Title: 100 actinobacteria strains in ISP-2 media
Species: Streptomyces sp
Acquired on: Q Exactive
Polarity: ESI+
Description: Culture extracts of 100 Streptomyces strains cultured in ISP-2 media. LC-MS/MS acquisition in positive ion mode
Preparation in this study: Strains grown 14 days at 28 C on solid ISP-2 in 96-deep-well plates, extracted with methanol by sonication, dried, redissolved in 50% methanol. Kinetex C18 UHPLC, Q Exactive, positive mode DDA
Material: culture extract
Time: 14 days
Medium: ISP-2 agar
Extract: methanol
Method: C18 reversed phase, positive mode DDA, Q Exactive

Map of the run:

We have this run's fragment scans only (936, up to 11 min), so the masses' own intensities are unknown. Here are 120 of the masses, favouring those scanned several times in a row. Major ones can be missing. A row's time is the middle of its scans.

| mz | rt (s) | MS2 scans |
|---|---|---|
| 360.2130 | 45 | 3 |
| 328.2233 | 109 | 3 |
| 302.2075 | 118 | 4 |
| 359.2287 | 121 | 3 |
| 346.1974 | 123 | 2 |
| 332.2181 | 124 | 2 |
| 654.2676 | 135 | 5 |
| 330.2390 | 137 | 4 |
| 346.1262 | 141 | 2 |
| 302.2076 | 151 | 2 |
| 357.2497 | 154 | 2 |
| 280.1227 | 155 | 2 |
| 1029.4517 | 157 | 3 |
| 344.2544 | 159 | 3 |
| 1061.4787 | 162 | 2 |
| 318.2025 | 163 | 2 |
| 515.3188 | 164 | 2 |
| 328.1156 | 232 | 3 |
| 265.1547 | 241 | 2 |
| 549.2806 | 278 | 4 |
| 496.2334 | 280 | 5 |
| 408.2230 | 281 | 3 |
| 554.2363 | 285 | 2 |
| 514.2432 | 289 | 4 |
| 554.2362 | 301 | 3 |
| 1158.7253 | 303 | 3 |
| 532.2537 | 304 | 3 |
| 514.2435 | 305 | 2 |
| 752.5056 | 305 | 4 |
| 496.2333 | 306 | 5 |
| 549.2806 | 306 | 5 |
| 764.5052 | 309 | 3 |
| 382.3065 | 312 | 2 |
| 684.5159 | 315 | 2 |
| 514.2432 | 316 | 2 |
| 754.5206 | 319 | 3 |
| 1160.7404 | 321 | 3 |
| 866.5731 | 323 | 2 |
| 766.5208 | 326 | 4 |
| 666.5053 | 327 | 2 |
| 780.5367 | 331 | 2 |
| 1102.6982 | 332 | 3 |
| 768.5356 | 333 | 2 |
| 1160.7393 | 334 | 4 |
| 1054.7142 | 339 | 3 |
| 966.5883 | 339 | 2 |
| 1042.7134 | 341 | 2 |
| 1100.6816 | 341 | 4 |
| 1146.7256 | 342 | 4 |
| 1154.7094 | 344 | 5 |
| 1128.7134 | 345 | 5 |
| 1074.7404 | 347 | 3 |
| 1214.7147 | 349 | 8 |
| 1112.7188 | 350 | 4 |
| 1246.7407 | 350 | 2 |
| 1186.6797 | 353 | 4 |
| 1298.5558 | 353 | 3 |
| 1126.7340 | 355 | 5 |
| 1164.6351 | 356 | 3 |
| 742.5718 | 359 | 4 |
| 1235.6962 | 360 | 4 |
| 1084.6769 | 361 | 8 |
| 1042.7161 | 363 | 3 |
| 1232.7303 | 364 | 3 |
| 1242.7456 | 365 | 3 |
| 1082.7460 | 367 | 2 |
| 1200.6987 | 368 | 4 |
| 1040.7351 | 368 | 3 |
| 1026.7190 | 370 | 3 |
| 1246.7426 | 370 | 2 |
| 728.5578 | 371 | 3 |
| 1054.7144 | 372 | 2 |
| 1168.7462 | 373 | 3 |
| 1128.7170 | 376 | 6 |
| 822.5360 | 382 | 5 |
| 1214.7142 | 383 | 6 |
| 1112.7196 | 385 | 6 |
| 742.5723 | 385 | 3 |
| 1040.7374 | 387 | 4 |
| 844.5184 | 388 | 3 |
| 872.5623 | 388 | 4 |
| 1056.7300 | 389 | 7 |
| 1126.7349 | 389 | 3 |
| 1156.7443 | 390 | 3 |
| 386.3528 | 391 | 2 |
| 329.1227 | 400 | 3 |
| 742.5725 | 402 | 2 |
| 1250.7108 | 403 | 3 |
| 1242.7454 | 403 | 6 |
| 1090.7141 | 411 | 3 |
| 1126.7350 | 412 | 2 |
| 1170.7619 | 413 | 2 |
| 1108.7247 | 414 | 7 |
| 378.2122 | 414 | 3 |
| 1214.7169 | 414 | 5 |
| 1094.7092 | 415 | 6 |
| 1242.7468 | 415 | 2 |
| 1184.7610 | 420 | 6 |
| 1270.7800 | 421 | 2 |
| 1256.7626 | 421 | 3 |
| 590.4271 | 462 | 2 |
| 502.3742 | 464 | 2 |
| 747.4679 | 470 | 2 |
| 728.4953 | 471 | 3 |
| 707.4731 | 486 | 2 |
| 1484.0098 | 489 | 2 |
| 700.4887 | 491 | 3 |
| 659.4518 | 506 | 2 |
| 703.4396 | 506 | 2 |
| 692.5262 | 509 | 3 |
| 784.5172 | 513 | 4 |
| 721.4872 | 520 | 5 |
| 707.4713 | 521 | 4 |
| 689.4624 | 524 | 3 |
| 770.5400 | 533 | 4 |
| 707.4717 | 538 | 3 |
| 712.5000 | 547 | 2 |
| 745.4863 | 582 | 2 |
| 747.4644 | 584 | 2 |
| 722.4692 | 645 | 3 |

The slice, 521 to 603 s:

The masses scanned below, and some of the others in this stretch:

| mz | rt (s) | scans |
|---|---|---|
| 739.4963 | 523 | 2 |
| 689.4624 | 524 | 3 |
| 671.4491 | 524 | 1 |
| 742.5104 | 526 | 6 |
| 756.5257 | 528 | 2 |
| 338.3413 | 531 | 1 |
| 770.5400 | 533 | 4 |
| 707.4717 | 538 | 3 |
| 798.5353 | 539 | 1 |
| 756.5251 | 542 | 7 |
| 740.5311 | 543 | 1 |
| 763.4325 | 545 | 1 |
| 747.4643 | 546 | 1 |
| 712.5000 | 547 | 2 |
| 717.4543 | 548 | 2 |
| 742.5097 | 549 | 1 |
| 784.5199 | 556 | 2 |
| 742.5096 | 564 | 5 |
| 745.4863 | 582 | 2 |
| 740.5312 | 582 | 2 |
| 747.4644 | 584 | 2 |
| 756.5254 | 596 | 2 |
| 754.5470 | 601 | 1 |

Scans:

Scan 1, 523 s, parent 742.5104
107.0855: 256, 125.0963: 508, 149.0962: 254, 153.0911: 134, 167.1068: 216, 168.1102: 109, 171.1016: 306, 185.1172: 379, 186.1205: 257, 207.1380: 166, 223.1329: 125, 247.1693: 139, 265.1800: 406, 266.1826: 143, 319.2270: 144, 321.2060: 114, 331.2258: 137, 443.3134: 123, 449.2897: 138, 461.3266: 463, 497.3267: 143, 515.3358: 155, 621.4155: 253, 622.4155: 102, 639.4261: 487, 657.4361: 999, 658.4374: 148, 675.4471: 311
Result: [M+NH4]+ of C40H68O11; best candidate, uncertain: Nigericin, COC1CC(CC2CCC(C)C(C(C)C(=O)O)O2)OC2(OC(C)(C3CCC(C)(C4OC(C5OC(O)(CO)C(C)CC5C)CC4C)O3)CC2C)C1C.
Assigned peaks: 107.0855 C8H11+ | 125.0963 C8H13O+ | 149.0962 C10H13O+ | 153.0911 C9H13O2+ | 167.1068 C10H15O2+ | 171.1016 C9H15O3+ | 185.1172 C10H17O3+ | 207.1380 C13H19O2+ | 223.1329 C13H19O3+ | 247.1693 C16H23O2+ | 265.1800 C16H25O3+ | 319.2270 C20H31O3+ | 321.2060 C19H29O4+ | 331.2258 C21H31O3+ | 449.2897 C26H41O6+ | 461.3266 C28H45O5+ | 622.4155 C31H60NO11+ loss of C9H12 | 639.4261 C39H59O7+ | 657.4361 C39H61O8+ | 675.4471 C39H63O9+
Possible structures for C40H68O11 [M+NH4]+ (probability): Nigericin, COC1CC(CC2CCC(C)C(C(C)C(=O)O)O2)OC2(OC(C)(C3CCC(C)(C4OC(C5OC(O)(CO)C(C)CC5C)CC4C)O3)CC2C)C1C, p=52% | Abierixin, COC1CC(CC(O)CCC(C)C=C(C)C(=O)O)OC2(OC(C)(C3CCC(C)(C4OC(C5OC(O)(CO)C(C)CC5C)CC4C)O3)CC2C)C1C, p=14% | other, p=34%

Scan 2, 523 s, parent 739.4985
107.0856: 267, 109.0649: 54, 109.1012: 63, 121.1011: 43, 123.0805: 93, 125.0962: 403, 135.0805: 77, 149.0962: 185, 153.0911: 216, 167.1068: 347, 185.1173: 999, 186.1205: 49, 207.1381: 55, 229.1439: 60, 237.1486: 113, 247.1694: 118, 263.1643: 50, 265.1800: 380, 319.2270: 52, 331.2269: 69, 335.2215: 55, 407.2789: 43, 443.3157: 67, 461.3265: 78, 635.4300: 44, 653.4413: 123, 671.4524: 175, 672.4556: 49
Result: C41H71O11+; most likely C41H70O11 as [M+H]+. No structure assigned.
Assigned peaks: 107.0856 C8H11+ | 109.0649 C7H9O+ | 109.1012 C8H13+ | 121.1011 C9H13+ | 123.0805 C8H11O+ | 125.0962 C8H13O+ | 135.0805 C9H11O+ | 149.0962 C10H13O+ | 153.0911 C9H13O2+ | 167.1068 C10H15O2+ | 185.1173 C10H17O3+ | 207.1381 C13H19O2+ | 229.1439 C12H21O4+ | 237.1486 C14H21O3+ | 247.1694 C16H23O2+ | 263.1643 C16H23O3+ | 265.1800 C16H25O3+ | 319.2270 C20H31O3+ | 331.2269 C21H31O3+ | 335.2215 C20H31O4+ | 407.2789 C24H39O5+ | 443.3157 C28H43O4+ | 461.3265 C28H45O5+ | 635.4300 C40H59O6+ | 653.4413 C40H61O7+ | 671.4524 C40H63O8+
Possible structures for C41H70O11 [M+H]+ (probability): COC1CC(CC2CCC(C)C(C(C)C(=O)O)O2)OC2(OC(C)(C3CCC(C)(C4OC(C5OC(CO)(OC)C(C)CC5C)CC4C)O3)CC2C)C1C, p=6% | COC(=O)C(C)C1OC(CC2CC(OC)C(C)C3(O2)OC(C)(C2CCC(C)(C4OC(C5OC(O)(CO)C(C)CC5C)CC4C)O2)CC3C)CCC1C (in silico), p=6% | COCC1(O)OC(C2CC(C)C(C3(C)CCC(C4(C)CC(C)C5(OC(CC6CCC(C)C(C(C)C(=O)O)O6)CC(OC)C5C)O4)O3)O2)C(C)CC1C, p=6% | other, p=82%

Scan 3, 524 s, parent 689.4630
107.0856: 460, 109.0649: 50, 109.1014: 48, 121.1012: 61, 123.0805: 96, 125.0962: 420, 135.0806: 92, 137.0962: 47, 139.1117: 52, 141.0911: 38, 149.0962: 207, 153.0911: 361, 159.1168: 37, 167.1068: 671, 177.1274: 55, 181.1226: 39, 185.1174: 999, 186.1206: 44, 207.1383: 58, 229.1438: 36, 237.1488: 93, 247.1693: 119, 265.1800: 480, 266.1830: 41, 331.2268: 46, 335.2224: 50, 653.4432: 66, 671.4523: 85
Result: C40H65O9+; most likely C40H64O9 as [M+H]+. No structure assigned.
Assigned peaks: 107.0856 C8H11+ | 109.0649 C7H9O+ | 109.1014 C8H13+ | 121.1012 C9H13+ | 123.0805 C8H11O+ | 125.0962 C8H13O+ | 135.0806 C9H11O+ | 137.0962 C9H13O+ | 139.1117 C9H15O+ | 149.0962 C10H13O+ | 153.0911 C9H13O2+ | 167.1068 C10H15O2+ | 177.1274 C12H17O+ | 185.1174 C10H17O3+ | 207.1383 C13H19O2+ | 237.1488 C14H21O3+ | 247.1693 C16H23O2+ | 265.1800 C16H25O3+ | 331.2268 C21H31O3+ | 335.2224 C20H31O4+ | 653.4432 C40H61O7+ loss of 2 H2O | 671.4523 C40H63O8+ loss of H2O

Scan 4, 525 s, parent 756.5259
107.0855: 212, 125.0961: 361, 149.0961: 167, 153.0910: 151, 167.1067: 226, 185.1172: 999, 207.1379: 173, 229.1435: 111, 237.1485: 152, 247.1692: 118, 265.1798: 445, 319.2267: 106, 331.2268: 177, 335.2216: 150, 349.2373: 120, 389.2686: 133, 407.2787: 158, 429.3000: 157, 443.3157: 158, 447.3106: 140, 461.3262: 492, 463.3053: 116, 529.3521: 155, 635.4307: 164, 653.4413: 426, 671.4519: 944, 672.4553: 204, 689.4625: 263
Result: C41H74NO11+; most likely C41H70O11 as [M+NH4]+. No structure assigned.
Assigned peaks: 107.0855 C8H11+ | 125.0961 C8H13O+ | 149.0961 C10H13O+ | 153.0910 C9H13O2+ | 167.1067 C10H15O2+ | 185.1172 C10H17O3+ | 207.1379 C13H19O2+ | 229.1435 C12H21O4+ | 237.1485 C14H21O3+ | 247.1692 C16H23O2+ | 265.1798 C16H25O3+ | 319.2267 C20H31O3+ | 331.2268 C21H31O3+ | 335.2216 C20H31O4+ | 349.2373 C21H33O4+ | 389.2686 C24H37O4+ | 407.2787 C24H39O5+ | 447.3106 C27H43O5+ | 461.3262 C28H45O5+ | 463.3053 C27H43O6+ | 653.4413 C40H61O7+ | 671.4519 C40H63O8+ | 689.4625 C40H65O9+
Possible structures for C41H70O11 [M+NH4]+ (probability): COC(=O)C(C)C1OC(CC2CC(OC)C(C)C3(O2)OC(C)(C2CCC(C)(C4OC(C5OC(O)(CO)C(C)CC5C)CC4C)O2)CC3C)CCC1C (in silico), p=6% | COC1CC(CC2CCC(C)C(C(C)C(=O)O)O2)OC2(OC(C)(C3CCC(C)(C4OC(C5OC(CO)(OC)C(C)CC5C)CC4C)O3)CC2C)C1C, p=5% | COCC1(O)OC(C2CC(C)C(C3(C)CCC(C4(C)CC(C)C5(OC(CC6CCC(C)C(C(C)C(=O)O)O6)CC(OC)C5C)O4)O3)O2)C(C)CC1C, p=4% | other, p=85%

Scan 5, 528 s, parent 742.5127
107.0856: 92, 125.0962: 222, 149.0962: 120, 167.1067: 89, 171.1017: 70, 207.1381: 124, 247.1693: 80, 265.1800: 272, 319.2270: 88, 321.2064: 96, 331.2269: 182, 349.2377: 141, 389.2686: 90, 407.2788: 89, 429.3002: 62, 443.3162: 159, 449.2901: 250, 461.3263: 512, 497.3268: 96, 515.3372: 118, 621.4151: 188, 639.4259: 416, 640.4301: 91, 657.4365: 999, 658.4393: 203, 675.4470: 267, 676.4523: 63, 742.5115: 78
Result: [M+NH4]+ of C40H68O11; best candidate, uncertain: Nigericin, COC1CC(CC2CCC(C)C(C(C)C(=O)O)O2)OC2(OC(C)(C3CCC(C)(C4OC(C5OC(O)(CO)C(C)CC5C)CC4C)O3)CC2C)C1C.
Assigned peaks: 107.0856 C8H11+ | 125.0962 C8H13O+ | 149.0962 C10H13O+ | 167.1067 C10H15O2+ | 171.1017 C9H15O3+ | 207.1381 C13H19O2+ | 247.1693 C16H23O2+ | 265.1800 C16H25O3+ | 319.2270 C20H31O3+ | 321.2064 C19H29O4+ | 331.2269 C21H31O3+ | 349.2377 C21H33O4+ | 389.2686 C24H37O4+ | 407.2788 C24H39O5+ | 449.2901 C26H41O6+ | 461.3263 C28H45O5+ | 639.4259 C39H59O7+ | 657.4365 C39H61O8+ | 675.4470 C39H63O9+ | 742.5115 C40H72NO11+ (precursor)
Possible structures for C40H68O11 [M+NH4]+ (probability): Nigericin, COC1CC(CC2CCC(C)C(C(C)C(=O)O)O2)OC2(OC(C)(C3CCC(C)(C4OC(C5OC(O)(CO)C(C)CC5C)CC4C)O3)CC2C)C1C, p=54% | Abierixin, COC1CC(CC(O)CCC(C)C=C(C)C(=O)O)OC2(OC(C)(C3CCC(C)(C4OC(C5OC(O)(CO)C(C)CC5C)CC4C)O3)CC2C)C1C, p=14% | other, p=32%

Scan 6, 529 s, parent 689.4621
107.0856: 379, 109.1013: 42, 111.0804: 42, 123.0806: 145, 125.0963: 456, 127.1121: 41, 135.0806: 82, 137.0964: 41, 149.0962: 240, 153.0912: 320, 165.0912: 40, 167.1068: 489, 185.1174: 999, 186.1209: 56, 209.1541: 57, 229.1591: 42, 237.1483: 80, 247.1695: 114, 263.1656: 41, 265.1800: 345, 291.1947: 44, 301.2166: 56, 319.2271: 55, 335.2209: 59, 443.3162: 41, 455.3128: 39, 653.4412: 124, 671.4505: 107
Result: C40H65O9+; most likely C40H64O9 as [M+H]+. No structure assigned.
Assigned peaks: 107.0856 C8H11+ | 109.1013 C8H13+ | 111.0804 C7H11O+ | 123.0806 C8H11O+ | 125.0963 C8H13O+ | 127.1121 C8H15O+ | 135.0806 C9H11O+ | 137.0964 C9H13O+ | 149.0962 C10H13O+ | 153.0912 C9H13O2+ | 167.1068 C10H15O2+ | 185.1174 C10H17O3+ | 209.1541 C13H21O2+ | 229.1591 C16H21O+ | 237.1483 C14H21O3+ | 247.1695 C16H23O2+ | 263.1656 C16H23O3+ | 265.1800 C16H25O3+ | 291.1947 C18H27O3+ | 301.2166 C20H29O2+ | 319.2271 C20H31O3+ | 335.2209 C20H31O4+ | 443.3162 C28H43O4+ | 653.4412 C40H61O7+ loss of 2 H2O | 671.4505 C40H63O8+ loss of H2O

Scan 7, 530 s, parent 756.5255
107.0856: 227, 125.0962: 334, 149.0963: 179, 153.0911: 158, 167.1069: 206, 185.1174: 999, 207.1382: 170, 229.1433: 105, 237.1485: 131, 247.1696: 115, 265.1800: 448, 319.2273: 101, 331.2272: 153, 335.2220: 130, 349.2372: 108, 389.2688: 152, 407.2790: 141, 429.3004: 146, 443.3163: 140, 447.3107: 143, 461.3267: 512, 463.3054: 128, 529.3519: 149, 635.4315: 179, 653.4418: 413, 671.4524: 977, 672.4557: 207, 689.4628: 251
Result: C41H74NO11+; most likely C41H70O11 as [M+NH4]+. No structure assigned.
Assigned peaks: 107.0856 C8H11+ | 125.0962 C8H13O+ | 149.0963 C10H13O+ | 153.0911 C9H13O2+ | 167.1069 C10H15O2+ | 185.1174 C10H17O3+ | 207.1382 C13H19O2+ | 229.1433 C12H21O4+ | 237.1485 C14H21O3+ | 247.1696 C16H23O2+ | 265.1800 C16H25O3+ | 319.2273 C20H31O3+ | 331.2272 C21H31O3+ | 335.2220 C20H31O4+ | 349.2372 C21H33O4+ | 389.2688 C24H37O4+ | 407.2790 C24H39O5+ | 447.3107 C27H43O5+ | 461.3267 C28H45O5+ | 463.3054 C27H43O6+ | 653.4418 C40H61O7+ | 671.4524 C40H63O8+ | 689.4628 C40H65O9+
Possible structures for C41H70O11 [M+NH4]+ (probability): COC(=O)C(C)C1OC(CC2CC(OC)C(C)C3(O2)OC(C)(C2CCC(C)(C4OC(C5OC(O)(CO)C(C)CC5C)CC4C)O2)CC3C)CCC1C (in silico), p=6% | COC1CC(CC2CCC(C)C(C(C)C(=O)O)O2)OC2(OC(C)(C3CCC(C)(C4OC(C5OC(CO)(OC)C(C)CC5C)CC4C)O3)CC2C)C1C, p=5% | COCC1(O)OC(C2CC(C)C(C3(C)CCC(C4(C)CC(C)C5(OC(CC6CCC(C)C(C(C)C(=O)O)O6)CC(OC)C5C)O4)O3)O2)C(C)CC1C, p=4% | other, p=85%

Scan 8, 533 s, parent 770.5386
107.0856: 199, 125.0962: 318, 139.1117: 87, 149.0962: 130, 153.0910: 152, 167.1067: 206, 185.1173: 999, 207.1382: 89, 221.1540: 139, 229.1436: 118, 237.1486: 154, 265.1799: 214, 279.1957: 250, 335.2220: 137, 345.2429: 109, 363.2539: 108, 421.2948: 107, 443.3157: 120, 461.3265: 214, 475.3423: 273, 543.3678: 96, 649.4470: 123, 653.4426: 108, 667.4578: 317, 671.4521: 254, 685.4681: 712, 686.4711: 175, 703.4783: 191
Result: C42H76NO11+; most likely C42H72O11 as [M+NH4]+. No structure assigned.
Assigned peaks: 107.0856 C8H11+ | 125.0962 C8H13O+ | 139.1117 C9H15O+ | 149.0962 C10H13O+ | 153.0910 C9H13O2+ | 167.1067 C10H15O2+ | 185.1173 C10H17O3+ | 207.1382 C13H19O2+ | 221.1540 C14H21O2+ | 229.1436 C12H21O4+ | 237.1486 C14H21O3+ | 265.1799 C16H25O3+ | 279.1957 C17H27O3+ | 335.2220 C20H31O4+ | 345.2429 C22H33O3+ | 363.2539 C22H35O4+ | 421.2948 C25H41O5+ | 461.3265 C28H45O5+ | 475.3423 C29H47O5+ | 653.4426 C40H61O7+ | 667.4578 C41H63O7+ | 671.4521 C40H63O8+ | 685.4681 C41H65O8+ | 703.4783 C41H67O9+

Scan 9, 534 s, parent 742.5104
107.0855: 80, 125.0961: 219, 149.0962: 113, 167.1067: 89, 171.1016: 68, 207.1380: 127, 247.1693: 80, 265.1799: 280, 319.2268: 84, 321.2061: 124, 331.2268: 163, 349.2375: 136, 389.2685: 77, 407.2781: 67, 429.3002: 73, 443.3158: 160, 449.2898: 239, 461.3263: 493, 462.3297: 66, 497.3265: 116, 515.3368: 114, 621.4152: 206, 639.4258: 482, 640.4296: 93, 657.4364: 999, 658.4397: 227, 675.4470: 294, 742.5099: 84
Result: [M+NH4]+ of C40H68O11; best candidate, uncertain: Nigericin, COC1CC(CC2CCC(C)C(C(C)C(=O)O)O2)OC2(OC(C)(C3CCC(C)(C4OC(C5OC(O)(CO)C(C)CC5C)CC4C)O3)CC2C)C1C.
Assigned peaks: 107.0855 C8H11+ | 125.0961 C8H13O+ | 149.0962 C10H13O+ | 167.1067 C10H15O2+ | 171.1016 C9H15O3+ | 207.1380 C13H19O2+ | 247.1693 C16H23O2+ | 265.1799 C16H25O3+ | 319.2268 C20H31O3+ | 321.2061 C19H29O4+ | 331.2268 C21H31O3+ | 349.2375 C21H33O4+ | 389.2685 C24H37O4+ | 407.2781 C24H39O5+ | 449.2898 C26H41O6+ | 461.3263 C28H45O5+ | 639.4258 C39H59O7+ | 657.4364 C39H61O8+ | 675.4470 C39H63O9+ | 742.5099 C40H72NO11+ (precursor)
Possible structures for C40H68O11 [M+NH4]+ (probability): Nigericin, COC1CC(CC2CCC(C)C(C(C)C(=O)O)O2)OC2(OC(C)(C3CCC(C)(C4OC(C5OC(O)(CO)C(C)CC5C)CC4C)O3)CC2C)C1C, p=54% | Abierixin, COC1CC(CC(O)CCC(C)C=C(C)C(=O)O)OC2(OC(C)(C3CCC(C)(C4OC(C5OC(O)(CO)C(C)CC5C)CC4C)O3)CC2C)C1C, p=14% | other, p=32%

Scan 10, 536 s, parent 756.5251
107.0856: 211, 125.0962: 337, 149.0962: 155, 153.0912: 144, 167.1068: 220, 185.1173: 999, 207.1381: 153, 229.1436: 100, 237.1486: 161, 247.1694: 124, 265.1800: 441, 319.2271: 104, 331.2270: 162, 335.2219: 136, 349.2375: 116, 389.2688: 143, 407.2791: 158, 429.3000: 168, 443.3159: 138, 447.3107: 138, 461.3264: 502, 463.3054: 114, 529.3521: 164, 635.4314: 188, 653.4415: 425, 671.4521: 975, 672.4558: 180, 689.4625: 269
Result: C41H74NO11+; most likely C41H70O11 as [M+NH4]+. No structure assigned.
Assigned peaks: 107.0856 C8H11+ | 125.0962 C8H13O+ | 149.0962 C10H13O+ | 153.0912 C9H13O2+ | 167.1068 C10H15O2+ | 185.1173 C10H17O3+ | 207.1381 C13H19O2+ | 229.1436 C12H21O4+ | 237.1486 C14H21O3+ | 247.1694 C16H23O2+ | 265.1800 C16H25O3+ | 319.2271 C20H31O3+ | 331.2270 C21H31O3+ | 335.2219 C20H31O4+ | 349.2375 C21H33O4+ | 389.2688 C24H37O4+ | 407.2791 C24H39O5+ | 447.3107 C27H43O5+ | 461.3264 C28H45O5+ | 463.3054 C27H43O6+ | 653.4415 C40H61O7+ | 671.4521 C40H63O8+ | 689.4625 C40H65O9+
Possible structures for C41H70O11 [M+NH4]+ (probability): COC(=O)C(C)C1OC(CC2CC(OC)C(C)C3(O2)OC(C)(C2CCC(C)(C4OC(C5OC(O)(CO)C(C)CC5C)CC4C)O2)CC3C)CCC1C (in silico), p=6% | COC1CC(CC2CCC(C)C(C(C)C(=O)O)O2)OC2(OC(C)(C3CCC(C)(C4OC(C5OC(CO)(OC)C(C)CC5C)CC4C)O3)CC2C)C1C, p=5% | COCC1(O)OC(C2CC(C)C(C3(C)CCC(C4(C)CC(C)C5(OC(CC6CCC(C)C(C(C)C(=O)O)O6)CC(OC)C5C)O4)O3)O2)C(C)CC1C, p=4% | other, p=85%

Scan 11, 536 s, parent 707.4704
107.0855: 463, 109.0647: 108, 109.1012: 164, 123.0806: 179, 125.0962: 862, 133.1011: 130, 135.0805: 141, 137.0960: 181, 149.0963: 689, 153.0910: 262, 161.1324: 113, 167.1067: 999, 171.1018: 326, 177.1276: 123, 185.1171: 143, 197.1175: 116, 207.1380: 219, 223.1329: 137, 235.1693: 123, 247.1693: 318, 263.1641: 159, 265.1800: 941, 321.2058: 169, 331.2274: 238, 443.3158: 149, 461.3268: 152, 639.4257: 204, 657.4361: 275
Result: Composition C40H67O10+; not identified further.
Assigned peaks: 107.0855 C8H11+ | 109.0647 C7H9O+ | 109.1012 C8H13+ | 123.0806 C8H11O+ | 125.0962 C8H13O+ | 133.1011 C10H13+ | 135.0805 C9H11O+ | 137.0960 C9H13O+ | 149.0963 C10H13O+ | 153.0910 C9H13O2+ | 161.1324 C12H17+ | 167.1067 C10H15O2+ | 171.1018 C9H15O3+ | 177.1276 C12H17O+ | 185.1171 C10H17O3+ | 197.1175 C11H17O3+ | 207.1380 C13H19O2+ | 223.1329 C13H19O3+ | 235.1693 C15H23O2+ | 247.1693 C16H23O2+ | 263.1641 C16H23O3+ | 265.1800 C16H25O3+ | 321.2058 C19H29O4+ | 331.2274 C21H31O3+ | 443.3158 C28H43O4+ | 461.3268 C28H45O5+ | 639.4257 C39H59O7+ | 657.4361 C39H61O8+
Possible structures (probability): Nigericin, COC1CC(CC2CCC(C)C(C(C)C(=O)O)O2)OC2(OC(C)(C3CCC(C)(C4OC(C5OC(O)(CO)C(C)CC5C)CC4C)O3)CC2C)C1C as [M+H-H2O]+, p=20% | COC1CC(CC2CCC(C)C(C(C)C(=O)O)O2)OC2(OC(C)(C3CCC(C)(C4OC(C5OC(C=O)C(C)CC5C)CC4C)O3)CC2C)C1C as [M+H]+, p=12% | Abierixin, COC1CC(CC(O)CCC(C)C=C(C)C(=O)O)OC2(OC(C)(C3CCC(C)(C4OC(C5OC(O)(CO)C(C)CC5C)CC4C)O3)CC2C)C1C as [M+H-H2O]+, p=6% | other, p=62%

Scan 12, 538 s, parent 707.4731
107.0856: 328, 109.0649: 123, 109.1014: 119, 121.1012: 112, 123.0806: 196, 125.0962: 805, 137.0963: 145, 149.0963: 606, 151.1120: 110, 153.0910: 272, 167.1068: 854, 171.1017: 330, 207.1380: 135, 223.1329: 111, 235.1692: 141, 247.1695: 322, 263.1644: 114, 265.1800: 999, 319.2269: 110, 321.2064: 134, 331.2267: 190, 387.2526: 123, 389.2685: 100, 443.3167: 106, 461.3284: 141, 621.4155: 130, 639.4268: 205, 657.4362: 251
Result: Composition C40H67O10+; not identified further.
Assigned peaks: 107.0856 C8H11+ | 109.0649 C7H9O+ | 109.1014 C8H13+ | 121.1012 C9H13+ | 123.0806 C8H11O+ | 125.0962 C8H13O+ | 137.0963 C9H13O+ | 149.0963 C10H13O+ | 151.1120 C10H15O+ | 153.0910 C9H13O2+ | 167.1068 C10H15O2+ | 171.1017 C9H15O3+ | 207.1380 C13H19O2+ | 223.1329 C13H19O3+ | 235.1692 C15H23O2+ | 247.1695 C16H23O2+ | 263.1644 C16H23O3+ | 265.1800 C16H25O3+ | 319.2269 C20H31O3+ | 321.2064 C19H29O4+ | 331.2267 C21H31O3+ | 387.2526 C24H35O4+ | 389.2685 C24H37O4+ | 443.3167 C28H43O4+ | 461.3284 C28H45O5+ | 621.4155 C39H57O6+ | 639.4268 C39H59O7+ | 657.4362 C39H61O8+
Possible structures (probability): Nigericin, COC1CC(CC2CCC(C)C(C(C)C(=O)O)O2)OC2(OC(C)(C3CCC(C)(C4OC(C5OC(O)(CO)C(C)CC5C)CC4C)O3)CC2C)C1C as [M+H-H2O]+, p=20% | COC1CC(CC2CCC(C)C(C(C)C(=O)O)O2)OC2(OC(C)(C3CCC(C)(C4OC(C5OC(C=O)C(C)CC5C)CC4C)O3)CC2C)C1C as [M+H]+, p=12% | Abierixin, COC1CC(CC(O)CCC(C)C=C(C)C(=O)O)OC2(OC(C)(C3CCC(C)(C4OC(C5OC(O)(CO)C(C)CC5C)CC4C)O3)CC2C)C1C as [M+H-H2O]+, p=6% | other, p=62%

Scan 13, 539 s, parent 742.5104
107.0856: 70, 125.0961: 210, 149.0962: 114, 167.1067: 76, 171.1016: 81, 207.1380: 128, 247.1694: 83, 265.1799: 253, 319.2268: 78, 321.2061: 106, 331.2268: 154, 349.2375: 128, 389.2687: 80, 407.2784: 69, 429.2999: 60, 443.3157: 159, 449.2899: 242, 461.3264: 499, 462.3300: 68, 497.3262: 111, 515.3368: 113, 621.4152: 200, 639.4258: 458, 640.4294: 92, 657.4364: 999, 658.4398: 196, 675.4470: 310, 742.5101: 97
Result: [M+NH4]+ of C40H68O11; best candidate, uncertain: Nigericin, COC1CC(CC2CCC(C)C(C(C)C(=O)O)O2)OC2(OC(C)(C3CCC(C)(C4OC(C5OC(O)(CO)C(C)CC5C)CC4C)O3)CC2C)C1C.
Assigned peaks: 107.0856 C8H11+ | 125.0961 C8H13O+ | 149.0962 C10H13O+ | 167.1067 C10H15O2+ | 171.1016 C9H15O3+ | 207.1380 C13H19O2+ | 247.1694 C16H23O2+ | 265.1799 C16H25O3+ | 319.2268 C20H31O3+ | 321.2061 C19H29O4+ | 331.2268 C21H31O3+ | 349.2375 C21H33O4+ | 389.2687 C24H37O4+ | 407.2784 C24H39O5+ | 449.2899 C26H41O6+ | 461.3264 C28H45O5+ | 639.4258 C39H59O7+ | 657.4364 C39H61O8+ | 675.4470 C39H63O9+ | 742.5101 C40H72NO11+ (precursor)
Possible structures for C40H68O11 [M+NH4]+ (probability): Nigericin, COC1CC(CC2CCC(C)C(C(C)C(=O)O)O2)OC2(OC(C)(C3CCC(C)(C4OC(C5OC(O)(CO)C(C)CC5C)CC4C)O3)CC2C)C1C, p=54% | Abierixin, COC1CC(CC(O)CCC(C)C=C(C)C(=O)O)OC2(OC(C)(C3CCC(C)(C4OC(C5OC(O)(CO)C(C)CC5C)CC4C)O3)CC2C)C1C, p=14% | other, p=32%

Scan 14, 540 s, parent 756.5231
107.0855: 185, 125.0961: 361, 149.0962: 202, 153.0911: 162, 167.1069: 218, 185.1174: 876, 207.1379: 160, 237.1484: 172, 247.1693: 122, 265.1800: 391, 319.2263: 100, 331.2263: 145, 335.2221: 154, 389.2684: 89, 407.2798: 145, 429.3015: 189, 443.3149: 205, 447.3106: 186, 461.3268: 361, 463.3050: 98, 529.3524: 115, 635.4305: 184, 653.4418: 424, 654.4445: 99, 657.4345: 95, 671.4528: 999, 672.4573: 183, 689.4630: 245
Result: C41H74NO11+; most likely C41H70O11 as [M+NH4]+. No structure assigned.
Assigned peaks: 107.0855 C8H11+ | 125.0961 C8H13O+ | 149.0962 C10H13O+ | 153.0911 C9H13O2+ | 167.1069 C10H15O2+ | 185.1174 C10H17O3+ | 207.1379 C13H19O2+ | 237.1484 C14H21O3+ | 247.1693 C16H23O2+ | 265.1800 C16H25O3+ | 319.2263 C20H31O3+ | 331.2263 C21H31O3+ | 335.2221 C20H31O4+ | 389.2684 C24H37O4+ | 407.2798 C24H39O5+ | 447.3106 C27H43O5+ | 461.3268 C28H45O5+ | 463.3050 C27H43O6+ | 653.4418 C40H61O7+ | 657.4345 C39H61O8+ | 671.4528 C40H63O8+ | 689.4630 C40H65O9+
Possible structures for C41H70O11 [M+NH4]+ (probability): COC(=O)C(C)C1OC(CC2CC(OC)C(C)C3(O2)OC(C)(C2CCC(C)(C4OC(C5OC(O)(CO)C(C)CC5C)CC4C)O2)CC3C)CCC1C (in silico), p=6% | COC1CC(CC2CCC(C)C(C(C)C(=O)O)O2)OC2(OC(C)(C3CCC(C)(C4OC(C5OC(CO)(OC)C(C)CC5C)CC4C)O3)CC2C)C1C, p=5% | COCC1(O)OC(C2CC(C)C(C3(C)CCC(C4(C)CC(C)C5(OC(CC6CCC(C)C(C(C)C(=O)O)O6)CC(OC)C5C)O4)O3)O2)C(C)CC1C, p=4% | other, p=85%

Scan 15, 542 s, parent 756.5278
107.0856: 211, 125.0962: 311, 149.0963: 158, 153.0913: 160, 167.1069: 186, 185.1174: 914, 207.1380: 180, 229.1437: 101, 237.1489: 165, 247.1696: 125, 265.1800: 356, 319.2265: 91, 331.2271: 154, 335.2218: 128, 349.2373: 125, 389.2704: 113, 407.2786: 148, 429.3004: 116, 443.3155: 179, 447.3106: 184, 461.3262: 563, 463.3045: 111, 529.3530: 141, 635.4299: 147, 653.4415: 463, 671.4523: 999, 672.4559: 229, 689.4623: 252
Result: C41H74NO11+; most likely C41H70O11 as [M+NH4]+. No structure assigned.
Assigned peaks: 107.0856 C8H11+ | 125.0962 C8H13O+ | 149.0963 C10H13O+ | 153.0913 C9H13O2+ | 167.1069 C10H15O2+ | 185.1174 C10H17O3+ | 207.1380 C13H19O2+ | 229.1437 C12H21O4+ | 237.1489 C14H21O3+ | 247.1696 C16H23O2+ | 265.1800 C16H25O3+ | 319.2265 C20H31O3+ | 331.2271 C21H31O3+ | 335.2218 C20H31O4+ | 349.2373 C21H33O4+ | 389.2704 C24H37O4+ | 407.2786 C24H39O5+ | 447.3106 C27H43O5+ | 461.3262 C28H45O5+ | 463.3045 C27H43O6+ | 653.4415 C40H61O7+ | 671.4523 C40H63O8+ | 689.4623 C40H65O9+
Possible structures for C41H70O11 [M+NH4]+ (probability): COC(=O)C(C)C1OC(CC2CC(OC)C(C)C3(O2)OC(C)(C2CCC(C)(C4OC(C5OC(O)(CO)C(C)CC5C)CC4C)O2)CC3C)CCC1C (in silico), p=6% | COC1CC(CC2CCC(C)C(C(C)C(=O)O)O2)OC2(OC(C)(C3CCC(C)(C4OC(C5OC(CO)(OC)C(C)CC5C)CC4C)O3)CC2C)C1C, p=5% | COCC1(O)OC(C2CC(C)C(C3(C)CCC(C4(C)CC(C)C5(OC(CC6CCC(C)C(C(C)C(=O)O)O6)CC(OC)C5C)O4)O3)O2)C(C)CC1C, p=4% | other, p=85%

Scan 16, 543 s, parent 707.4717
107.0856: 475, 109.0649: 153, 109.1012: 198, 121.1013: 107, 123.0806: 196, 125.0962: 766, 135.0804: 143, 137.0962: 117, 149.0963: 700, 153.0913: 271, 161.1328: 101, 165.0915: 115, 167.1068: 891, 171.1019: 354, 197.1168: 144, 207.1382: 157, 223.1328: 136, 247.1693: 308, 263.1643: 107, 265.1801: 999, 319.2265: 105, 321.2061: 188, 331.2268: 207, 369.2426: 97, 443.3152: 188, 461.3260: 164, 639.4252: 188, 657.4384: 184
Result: Composition C40H67O10+; not identified further.
Assigned peaks: 107.0856 C8H11+ | 109.0649 C7H9O+ | 109.1012 C8H13+ | 121.1013 C9H13+ | 123.0806 C8H11O+ | 125.0962 C8H13O+ | 135.0804 C9H11O+ | 137.0962 C9H13O+ | 149.0963 C10H13O+ | 153.0913 C9H13O2+ | 161.1328 C12H17+ | 165.0915 C10H13O2+ | 167.1068 C10H15O2+ | 171.1019 C9H15O3+ | 197.1168 C11H17O3+ | 207.1382 C13H19O2+ | 223.1328 C13H19O3+ | 247.1693 C16H23O2+ | 263.1643 C16H23O3+ | 265.1801 C16H25O3+ | 319.2265 C20H31O3+ | 321.2061 C19H29O4+ | 331.2268 C21H31O3+ | 369.2426 C24H33O3+ | 443.3152 C28H43O4+ | 461.3260 C28H45O5+ | 639.4252 C39H59O7+ | 657.4384 C39H61O8+
Possible structures (probability): Nigericin, COC1CC(CC2CCC(C)C(C(C)C(=O)O)O2)OC2(OC(C)(C3CCC(C)(C4OC(C5OC(O)(CO)C(C)CC5C)CC4C)O3)CC2C)C1C as [M+H-H2O]+, p=20% | COC1CC(CC2CCC(C)C(C(C)C(=O)O)O2)OC2(OC(C)(C3CCC(C)(C4OC(C5OC(C=O)C(C)CC5C)CC4C)O3)CC2C)C1C as [M+H]+, p=12% | Abierixin, COC1CC(CC(O)CCC(C)C=C(C)C(=O)O)OC2(OC(C)(C3CCC(C)(C4OC(C5OC(O)(CO)C(C)CC5C)CC4C)O3)CC2C)C1C as [M+H-H2O]+, p=6% | other, p=62%

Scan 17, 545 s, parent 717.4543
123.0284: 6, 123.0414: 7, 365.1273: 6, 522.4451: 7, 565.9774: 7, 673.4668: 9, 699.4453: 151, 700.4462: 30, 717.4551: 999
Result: Ion formula probably C39H66NaO10+.
Assigned peaks: 123.0414 C5H8NaO2+ | 673.4668 C38H66NaO8+ loss of CO2 | 699.4453 C39H64NaO9+ loss of H2O | 717.4551 C39H66NaO10+ (precursor)
Possible structures for C39H66O10 [M+Na]+ (probability): CC(=CC(C)C(=O)O)CCC(O)CC1CCC(C)C2(O1)OC(C)(C1CCC(C)(C3OC(C4OC(O)(CO)C(C)CC4C)CC3C)O1)CC2C (in silico), p=12% | COC1CC(C)OC(CCC(C)C(O)C(C)C2OC(=O)C=CC(C)=CCC(O)CC3C=CCC(CC(OC)C(C)C(O)CC(O)C2C)O3)C1, p=6% | other, p=82%

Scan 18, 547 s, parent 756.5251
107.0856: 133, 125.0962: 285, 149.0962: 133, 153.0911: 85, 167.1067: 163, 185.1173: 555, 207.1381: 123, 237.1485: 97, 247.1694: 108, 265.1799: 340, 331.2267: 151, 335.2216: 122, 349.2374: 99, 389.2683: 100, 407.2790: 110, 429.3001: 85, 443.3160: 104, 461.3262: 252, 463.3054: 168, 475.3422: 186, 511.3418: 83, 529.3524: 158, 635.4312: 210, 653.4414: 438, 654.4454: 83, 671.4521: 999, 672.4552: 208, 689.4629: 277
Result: C41H74NO11+; most likely C41H70O11 as [M+NH4]+. No structure assigned.
Assigned peaks: 107.0856 C8H11+ | 125.0962 C8H13O+ | 149.0962 C10H13O+ | 153.0911 C9H13O2+ | 167.1067 C10H15O2+ | 185.1173 C10H17O3+ | 207.1381 C13H19O2+ | 237.1485 C14H21O3+ | 247.1694 C16H23O2+ | 265.1799 C16H25O3+ | 331.2267 C21H31O3+ | 335.2216 C20H31O4+ | 349.2374 C21H33O4+ | 389.2683 C24H37O4+ | 407.2790 C24H39O5+ | 461.3262 C28H45O5+ | 463.3054 C27H43O6+ | 475.3422 C29H47O5+ | 653.4414 C40H61O7+ | 671.4521 C40H63O8+ | 689.4629 C40H65O9+
Possible structures for C41H70O11 [M+NH4]+ (probability): COC(=O)C(C)C1OC(CC2CC(OC)C(C)C3(O2)OC(C)(C2CCC(C)(C4OC(C5OC(O)(CO)C(C)CC5C)CC4C)O2)CC3C)CCC1C (in silico), p=6% | COC1CC(CC2CCC(C)C(C(C)C(=O)O)O2)OC2(OC(C)(C3CCC(C)(C4OC(C5OC(CO)(OC)C(C)CC5C)CC4C)O3)CC2C)C1C, p=5% | COCC1(O)OC(C2CC(C)C(C3(C)CCC(C4(C)CC(C)C5(OC(CC6CCC(C)C(C(C)C(=O)O)O6)CC(OC)C5C)O4)O3)O2)C(C)CC1C, p=4% | other, p=85%

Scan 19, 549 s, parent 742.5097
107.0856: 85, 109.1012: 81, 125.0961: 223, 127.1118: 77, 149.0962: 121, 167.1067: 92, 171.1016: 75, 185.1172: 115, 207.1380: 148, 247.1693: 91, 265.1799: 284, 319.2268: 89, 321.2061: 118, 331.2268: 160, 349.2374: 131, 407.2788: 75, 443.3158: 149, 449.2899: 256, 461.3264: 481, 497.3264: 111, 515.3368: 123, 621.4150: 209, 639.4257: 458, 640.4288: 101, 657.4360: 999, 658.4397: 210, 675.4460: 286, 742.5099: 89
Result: [M+NH4]+ of C40H68O11; best candidate, uncertain: Nigericin, COC1CC(CC2CCC(C)C(C(C)C(=O)O)O2)OC2(OC(C)(C3CCC(C)(C4OC(C5OC(O)(CO)C(C)CC5C)CC4C)O3)CC2C)C1C.
Assigned peaks: 107.0856 C8H11+ | 109.1012 C8H13+ | 125.0961 C8H13O+ | 127.1118 C8H15O+ | 149.0962 C10H13O+ | 167.1067 C10H15O2+ | 171.1016 C9H15O3+ | 185.1172 C10H17O3+ | 207.1380 C13H19O2+ | 247.1693 C16H23O2+ | 265.1799 C16H25O3+ | 319.2268 C20H31O3+ | 321.2061 C19H29O4+ | 331.2268 C21H31O3+ | 349.2374 C21H33O4+ | 407.2788 C24H39O5+ | 449.2899 C26H41O6+ | 461.3264 C28H45O5+ | 639.4257 C39H59O7+ | 657.4360 C39H61O8+ | 675.4460 C39H63O9+ | 742.5099 C40H72NO11+ (precursor)
Possible structures for C40H68O11 [M+NH4]+ (probability): Nigericin, COC1CC(CC2CCC(C)C(C(C)C(=O)O)O2)OC2(OC(C)(C3CCC(C)(C4OC(C5OC(O)(CO)C(C)CC5C)CC4C)O3)CC2C)C1C, p=54% | Abierixin, COC1CC(CC(O)CCC(C)C=C(C)C(=O)O)OC2(OC(C)(C3CCC(C)(C4OC(C5OC(O)(CO)C(C)CC5C)CC4C)O3)CC2C)C1C, p=14% | other, p=32%

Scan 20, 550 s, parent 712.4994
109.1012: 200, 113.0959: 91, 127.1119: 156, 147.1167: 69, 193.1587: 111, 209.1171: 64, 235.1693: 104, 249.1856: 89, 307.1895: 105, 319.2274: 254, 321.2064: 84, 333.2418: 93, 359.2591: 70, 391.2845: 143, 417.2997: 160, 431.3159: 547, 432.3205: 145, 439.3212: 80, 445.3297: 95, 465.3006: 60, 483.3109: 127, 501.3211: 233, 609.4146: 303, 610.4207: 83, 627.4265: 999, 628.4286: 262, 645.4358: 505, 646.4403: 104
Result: [M+NH4]+ of C39H66O10; a weak lead is COC1CC(CC2CCC(C)C(C(C)C(=O)O)O2)OC2(OC(C)(C3CCC(C)(C4OC(C5OC(O)C(C)CC5C)CC4C)O3)CC2C)C1C or something close to it.
Assigned peaks: 109.1012 C8H13+ | 113.0959 C7H13O+ | 127.1119 C8H15O+ | 147.1167 C11H15+ | 193.1587 C13H21O+ | 209.1171 C12H17O3+ | 235.1693 C15H23O2+ | 249.1856 C16H25O2+ | 307.1895 C18H27O4+ | 319.2274 C20H31O3+ | 321.2064 C19H29O4+ | 333.2418 C21H33O3+ | 359.2591 C23H35O3+ | 391.2845 C24H39O4+ | 417.2997 C26H41O4+ | 431.3159 C27H43O4+ | 445.3297 C28H45O4+ | 609.4146 C38H57O6+ | 627.4265 C38H59O7+ | 645.4358 C38H61O8+

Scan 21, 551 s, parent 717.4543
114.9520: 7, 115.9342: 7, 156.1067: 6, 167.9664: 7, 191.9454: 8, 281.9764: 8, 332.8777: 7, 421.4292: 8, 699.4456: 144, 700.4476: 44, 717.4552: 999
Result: Appears at about the same time as scan 20, and together they fit one molecule, C39H66O10, as [M+NH4]+ there and [M+Na]+ here. So this ion is probably C39H66NaO10+.
Assigned peaks: 699.4456 C39H64NaO9+ loss of H2O | 717.4552 C39H66NaO10+ (precursor)

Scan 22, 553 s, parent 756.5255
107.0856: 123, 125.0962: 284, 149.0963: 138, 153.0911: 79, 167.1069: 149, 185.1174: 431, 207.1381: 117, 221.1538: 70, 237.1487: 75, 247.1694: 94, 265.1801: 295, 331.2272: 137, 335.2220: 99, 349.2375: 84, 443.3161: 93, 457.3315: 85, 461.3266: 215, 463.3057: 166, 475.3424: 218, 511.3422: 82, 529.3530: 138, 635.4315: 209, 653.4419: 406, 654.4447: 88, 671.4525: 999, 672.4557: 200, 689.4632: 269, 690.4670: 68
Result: C41H74NO11+; most likely C41H70O11 as [M+NH4]+. No structure assigned.
Assigned peaks: 107.0856 C8H11+ | 125.0962 C8H13O+ | 149.0963 C10H13O+ | 153.0911 C9H13O2+ | 167.1069 C10H15O2+ | 185.1174 C10H17O3+ | 207.1381 C13H19O2+ | 221.1538 C14H21O2+ | 237.1487 C14H21O3+ | 247.1694 C16H23O2+ | 265.1801 C16H25O3+ | 331.2272 C21H31O3+ | 335.2220 C20H31O4+ | 349.2375 C21H33O4+ | 461.3266 C28H45O5+ | 463.3057 C27H43O6+ | 475.3424 C29H47O5+ | 653.4419 C40H61O7+ | 671.4525 C40H63O8+ | 689.4632 C40H65O9+
Possible structures for C41H70O11 [M+NH4]+ (probability): COC(=O)C(C)C1OC(CC2CC(OC)C(C)C3(O2)OC(C)(C2CCC(C)(C4OC(C5OC(O)(CO)C(C)CC5C)CC4C)O2)CC3C)CCC1C (in silico), p=6% | COC1CC(CC2CCC(C)C(C(C)C(=O)O)O2)OC2(OC(C)(C3CCC(C)(C4OC(C5OC(CO)(OC)C(C)CC5C)CC4C)O3)CC2C)C1C, p=5% | COCC1(O)OC(C2CC(C)C(C3(C)CCC(C4(C)CC(C)C5(OC(CC6CCC(C)C(C(C)C(=O)O)O6)CC(OC)C5C)O4)O3)O2)C(C)CC1C, p=4% | other, p=85%

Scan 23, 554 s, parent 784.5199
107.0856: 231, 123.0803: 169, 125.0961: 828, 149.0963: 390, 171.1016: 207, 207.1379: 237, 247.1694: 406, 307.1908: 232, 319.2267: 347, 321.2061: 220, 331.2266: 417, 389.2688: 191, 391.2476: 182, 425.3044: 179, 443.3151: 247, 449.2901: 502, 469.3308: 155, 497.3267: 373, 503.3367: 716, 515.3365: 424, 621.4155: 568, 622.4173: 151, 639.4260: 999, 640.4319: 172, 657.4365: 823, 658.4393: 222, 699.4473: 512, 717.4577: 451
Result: [M+NH4]+ of C42H70O12; a weak lead is COC1CC(CC2CCC(C)C(C(C)C(=O)O)O2)OC2(OC(C)(C3CCC(C)(C4OC(C5OC(O)(COC(C)=O)C(C)CC5C)CC4C)O3)CC2C)C1C or something close to it.
Assigned peaks: 107.0856 C8H11+ | 123.0803 C8H11O+ | 125.0961 C8H13O+ | 149.0963 C10H13O+ | 171.1016 C9H15O3+ | 207.1379 C13H19O2+ | 247.1694 C16H23O2+ | 307.1908 C18H27O4+ | 319.2267 C20H31O3+ | 321.2061 C19H29O4+ | 331.2266 C21H31O3+ | 389.2688 C24H37O4+ | 391.2476 C23H35O5+ | 425.3044 C28H41O3+ | 443.3151 C28H43O4+ | 449.2901 C26H41O6+ | 503.3367 C30H47O6+ | 621.4155 C39H57O6+ | 639.4260 C39H59O7+ | 657.4365 C39H61O8+ | 699.4473 C41H63O9+ | 717.4577 C41H65O10+
Possible structures for C42H70O12 [M+NH4]+ (probability): COC1CC(CC2CCC(C)C(C(C)C(=O)O)O2)OC2(OC(C)(C3CCC(C)(C4OC(C5OC(O)(COC(C)=O)C(C)CC5C)CC4C)O3)CC2C)C1C, p=13% | other, p=87%

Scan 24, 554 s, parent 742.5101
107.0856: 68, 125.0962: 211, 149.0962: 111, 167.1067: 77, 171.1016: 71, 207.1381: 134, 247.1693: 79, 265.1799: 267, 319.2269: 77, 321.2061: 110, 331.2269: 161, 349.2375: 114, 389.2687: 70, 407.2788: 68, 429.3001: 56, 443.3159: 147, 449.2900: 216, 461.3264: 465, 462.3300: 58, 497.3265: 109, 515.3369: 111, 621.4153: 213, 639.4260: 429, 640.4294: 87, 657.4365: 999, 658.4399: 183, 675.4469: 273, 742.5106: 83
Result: [M+NH4]+ of C40H68O11; best candidate, uncertain: Nigericin, COC1CC(CC2CCC(C)C(C(C)C(=O)O)O2)OC2(OC(C)(C3CCC(C)(C4OC(C5OC(O)(CO)C(C)CC5C)CC4C)O3)CC2C)C1C.
Assigned peaks: 107.0856 C8H11+ | 125.0962 C8H13O+ | 149.0962 C10H13O+ | 167.1067 C10H15O2+ | 171.1016 C9H15O3+ | 207.1381 C13H19O2+ | 247.1693 C16H23O2+ | 265.1799 C16H25O3+ | 319.2269 C20H31O3+ | 321.2061 C19H29O4+ | 331.2269 C21H31O3+ | 349.2375 C21H33O4+ | 389.2687 C24H37O4+ | 407.2788 C24H39O5+ | 449.2900 C26H41O6+ | 461.3264 C28H45O5+ | 639.4260 C39H59O7+ | 657.4365 C39H61O8+ | 675.4469 C39H63O9+ | 742.5106 C40H72NO11+ (precursor)
Possible structures for C40H68O11 [M+NH4]+ (probability): Nigericin, COC1CC(CC2CCC(C)C(C(C)C(=O)O)O2)OC2(OC(C)(C3CCC(C)(C4OC(C5OC(O)(CO)C(C)CC5C)CC4C)O3)CC2C)C1C, p=54% | Abierixin, COC1CC(CC(O)CCC(C)C=C(C)C(=O)O)OC2(OC(C)(C3CCC(C)(C4OC(C5OC(O)(CO)C(C)CC5C)CC4C)O3)CC2C)C1C, p=14% | other, p=32%

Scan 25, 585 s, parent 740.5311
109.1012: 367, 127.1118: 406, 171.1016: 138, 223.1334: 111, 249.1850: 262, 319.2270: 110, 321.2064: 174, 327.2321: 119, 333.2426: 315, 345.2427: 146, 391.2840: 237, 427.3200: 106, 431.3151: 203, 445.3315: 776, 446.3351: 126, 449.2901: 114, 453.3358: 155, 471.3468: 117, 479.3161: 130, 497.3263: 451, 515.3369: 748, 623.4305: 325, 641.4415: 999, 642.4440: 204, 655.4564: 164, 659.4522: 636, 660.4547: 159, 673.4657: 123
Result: C41H74NO10+; most likely C41H70O10 as [M+NH4]+. No structure assigned.
Assigned peaks: 109.1012 C8H13+ | 127.1118 C8H15O+ | 171.1016 C9H15O3+ | 223.1334 C13H19O3+ | 249.1850 C16H25O2+ | 319.2270 C20H31O3+ | 321.2064 C19H29O4+ | 327.2321 C22H31O2+ | 333.2426 C21H33O3+ | 345.2427 C22H33O3+ | 391.2840 C24H39O4+ | 431.3151 C27H43O4+ | 445.3315 C28H45O4+ | 449.2901 C26H41O6+ | 623.4305 C39H59O6+ | 641.4415 C39H61O7+ | 655.4564 C40H63O7+ | 659.4522 C39H63O8+ | 673.4657 C40H65O8+

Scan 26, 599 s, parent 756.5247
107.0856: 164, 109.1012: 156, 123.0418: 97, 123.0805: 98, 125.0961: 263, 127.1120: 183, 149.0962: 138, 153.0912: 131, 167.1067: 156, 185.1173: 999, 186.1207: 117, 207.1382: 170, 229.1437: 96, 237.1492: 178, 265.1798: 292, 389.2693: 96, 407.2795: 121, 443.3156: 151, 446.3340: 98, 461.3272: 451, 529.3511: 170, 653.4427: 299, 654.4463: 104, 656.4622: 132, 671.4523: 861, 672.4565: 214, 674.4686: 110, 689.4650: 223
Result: C41H74NO11+; most likely C41H70O11 as [M+NH4]+. No structure assigned.
Assigned peaks: 107.0856 C8H11+ | 109.1012 C8H13+ | 123.0805 C8H11O+ | 125.0961 C8H13O+ | 127.1120 C8H15O+ | 149.0962 C10H13O+ | 153.0912 C9H13O2+ | 167.1067 C10H15O2+ | 185.1173 C10H17O3+ | 207.1382 C13H19O2+ | 229.1437 C12H21O4+ | 237.1492 C14H21O3+ | 265.1798 C16H25O3+ | 389.2693 C24H37O4+ | 407.2795 C24H39O5+ | 461.3272 C28H45O5+ | 653.4427 C40H61O7+ | 656.4622 C40H64O7+• | 671.4523 C40H63O8+ | 689.4650 C40H65O9+
Possible structures for C41H70O11 [M+NH4]+ (probability): COC(=O)C(C)C1OC(CC2CC(OC)C(C)C3(O2)OC(C)(C2CCC(C)(C4OC(C5OC(O)(CO)C(C)CC5C)CC4C)O2)CC3C)CCC1C (in silico), p=6% | COC1CC(CC2CCC(C)C(C(C)C(=O)O)O2)OC2(OC(C)(C3CCC(C)(C4OC(C5OC(CO)(OC)C(C)CC5C)CC4C)O3)CC2C)C1C, p=5% | COCC1(O)OC(C2CC(C)C(C3(C)CCC(C4(C)CC(C)C5(OC(CC6CCC(C)C(C(C)C(=O)O)O6)CC(OC)C5C)O4)O3)O2)C(C)CC1C, p=4% | other, p=85%

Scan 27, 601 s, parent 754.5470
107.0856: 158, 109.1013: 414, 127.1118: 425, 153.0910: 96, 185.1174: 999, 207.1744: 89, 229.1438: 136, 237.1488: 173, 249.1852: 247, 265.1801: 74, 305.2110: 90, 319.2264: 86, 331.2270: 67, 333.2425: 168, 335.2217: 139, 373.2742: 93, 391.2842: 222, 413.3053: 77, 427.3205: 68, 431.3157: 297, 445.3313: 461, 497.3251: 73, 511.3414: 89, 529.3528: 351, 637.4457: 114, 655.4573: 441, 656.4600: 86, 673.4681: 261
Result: C42H76NO10+; most likely C42H72O10 as [M+NH4]+. No structure assigned.
Assigned peaks: 107.0856 C8H11+ | 109.1013 C8H13+ | 127.1118 C8H15O+ | 153.0910 C9H13O2+ | 185.1174 C10H17O3+ | 207.1744 C14H23O+ | 229.1438 C12H21O4+ | 237.1488 C14H21O3+ | 249.1852 C16H25O2+ | 265.1801 C16H25O3+ | 305.2110 C19H29O3+ | 319.2264 C20H31O3+ | 331.2270 C21H31O3+ | 333.2425 C21H33O3+ | 335.2217 C20H31O4+ | 373.2742 C24H37O3+ | 391.2842 C24H39O4+ | 413.3053 C27H41O3+ | 431.3157 C27H43O4+ | 445.3313 C28H45O4+ | 637.4457 C40H61O6+ | 655.4573 C40H63O7+ | 673.4681 C40H65O8+

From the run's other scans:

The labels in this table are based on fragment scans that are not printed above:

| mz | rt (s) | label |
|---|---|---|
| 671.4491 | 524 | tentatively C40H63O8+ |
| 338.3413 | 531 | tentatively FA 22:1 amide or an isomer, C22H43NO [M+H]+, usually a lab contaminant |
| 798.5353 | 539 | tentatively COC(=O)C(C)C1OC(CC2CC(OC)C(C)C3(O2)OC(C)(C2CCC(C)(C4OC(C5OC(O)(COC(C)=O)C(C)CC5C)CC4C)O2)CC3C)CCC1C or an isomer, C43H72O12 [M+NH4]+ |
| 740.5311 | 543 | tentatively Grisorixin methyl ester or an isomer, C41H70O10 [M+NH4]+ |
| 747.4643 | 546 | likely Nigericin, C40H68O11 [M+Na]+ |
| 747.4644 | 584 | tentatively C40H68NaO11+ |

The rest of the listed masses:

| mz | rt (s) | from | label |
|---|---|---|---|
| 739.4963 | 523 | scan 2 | probably C41H70O11 [M+H]+ |
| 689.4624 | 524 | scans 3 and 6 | probably C40H64O9 [M+H]+ |
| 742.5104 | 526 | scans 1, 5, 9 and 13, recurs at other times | tentatively Nigericin, C40H68O11 [M+NH4]+ (perhaps background, or a peak's tail) |
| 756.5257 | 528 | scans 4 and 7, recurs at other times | probably C41H70O11 [M+NH4]+ (perhaps background, or a peak's tail) |
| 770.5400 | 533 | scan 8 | probably C42H72O11 [M+NH4]+ |
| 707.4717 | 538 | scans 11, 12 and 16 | C40H67O10+ |
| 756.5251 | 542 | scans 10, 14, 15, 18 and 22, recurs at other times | probably C41H70O11 [M+NH4]+ (perhaps background, or a peak's tail) |
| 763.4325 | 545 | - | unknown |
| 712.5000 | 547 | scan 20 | tentatively COC1CC(CC2CCC(C)C(C(C)C(=O)O)O2)OC2(OC(C)(C3CCC(C)(C4OC(C5OC(O)C(C)CC5C)CC4C)O3)CC2C)C1C or an isomer, C39H66O10 [M+NH4]+ |
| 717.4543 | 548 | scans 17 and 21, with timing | probably [M+Na]+ of the molecule that gives 712.5000 (C39H66O10) |
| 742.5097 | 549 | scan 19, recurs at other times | tentatively Nigericin, C40H68O11 [M+NH4]+ (perhaps background, or a peak's tail) |
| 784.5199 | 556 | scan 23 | tentatively COC1CC(CC2CCC(C)C(C(C)C(=O)O)O2)OC2(OC(C)(C3CCC(C)(C4OC(C5OC(O)(COC(C)=O)C(C)CC5C)CC4C)O3)CC2C)C1C or an isomer, C42H70O12 [M+NH4]+ |
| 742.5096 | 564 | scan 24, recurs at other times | tentatively Nigericin, C40H68O11 [M+NH4]+ (perhaps background, or a peak's tail) |
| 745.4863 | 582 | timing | probably [M+Na]+ of the molecule that gives 740.5312 (C41H70O10) |
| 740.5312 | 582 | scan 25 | probably C41H70O10 [M+NH4]+ |
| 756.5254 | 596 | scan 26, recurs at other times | probably C41H70O11 [M+NH4]+ (perhaps background, or a peak's tail) |
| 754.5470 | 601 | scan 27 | probably C42H72O10 [M+NH4]+ |

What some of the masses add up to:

- At 547 s, 2 masses probably come from one molecule, tentatively COC1CC(CC2CCC(C)C(C(C)C(=O)O)O2)OC2(OC(C)(C3CCC(C)(C4OC(C5OC(O)C(C)CC5C)CC4C)O3)CC2C)C1C or an isomer (C39H66O10): 712.5000 [M+NH4]+ and 717.4543 [M+Na]+.
- At 582 s, 2 masses probably come from one molecule, C41H70O10: 740.5312 [M+NH4]+ and 745.4863 [M+Na]+.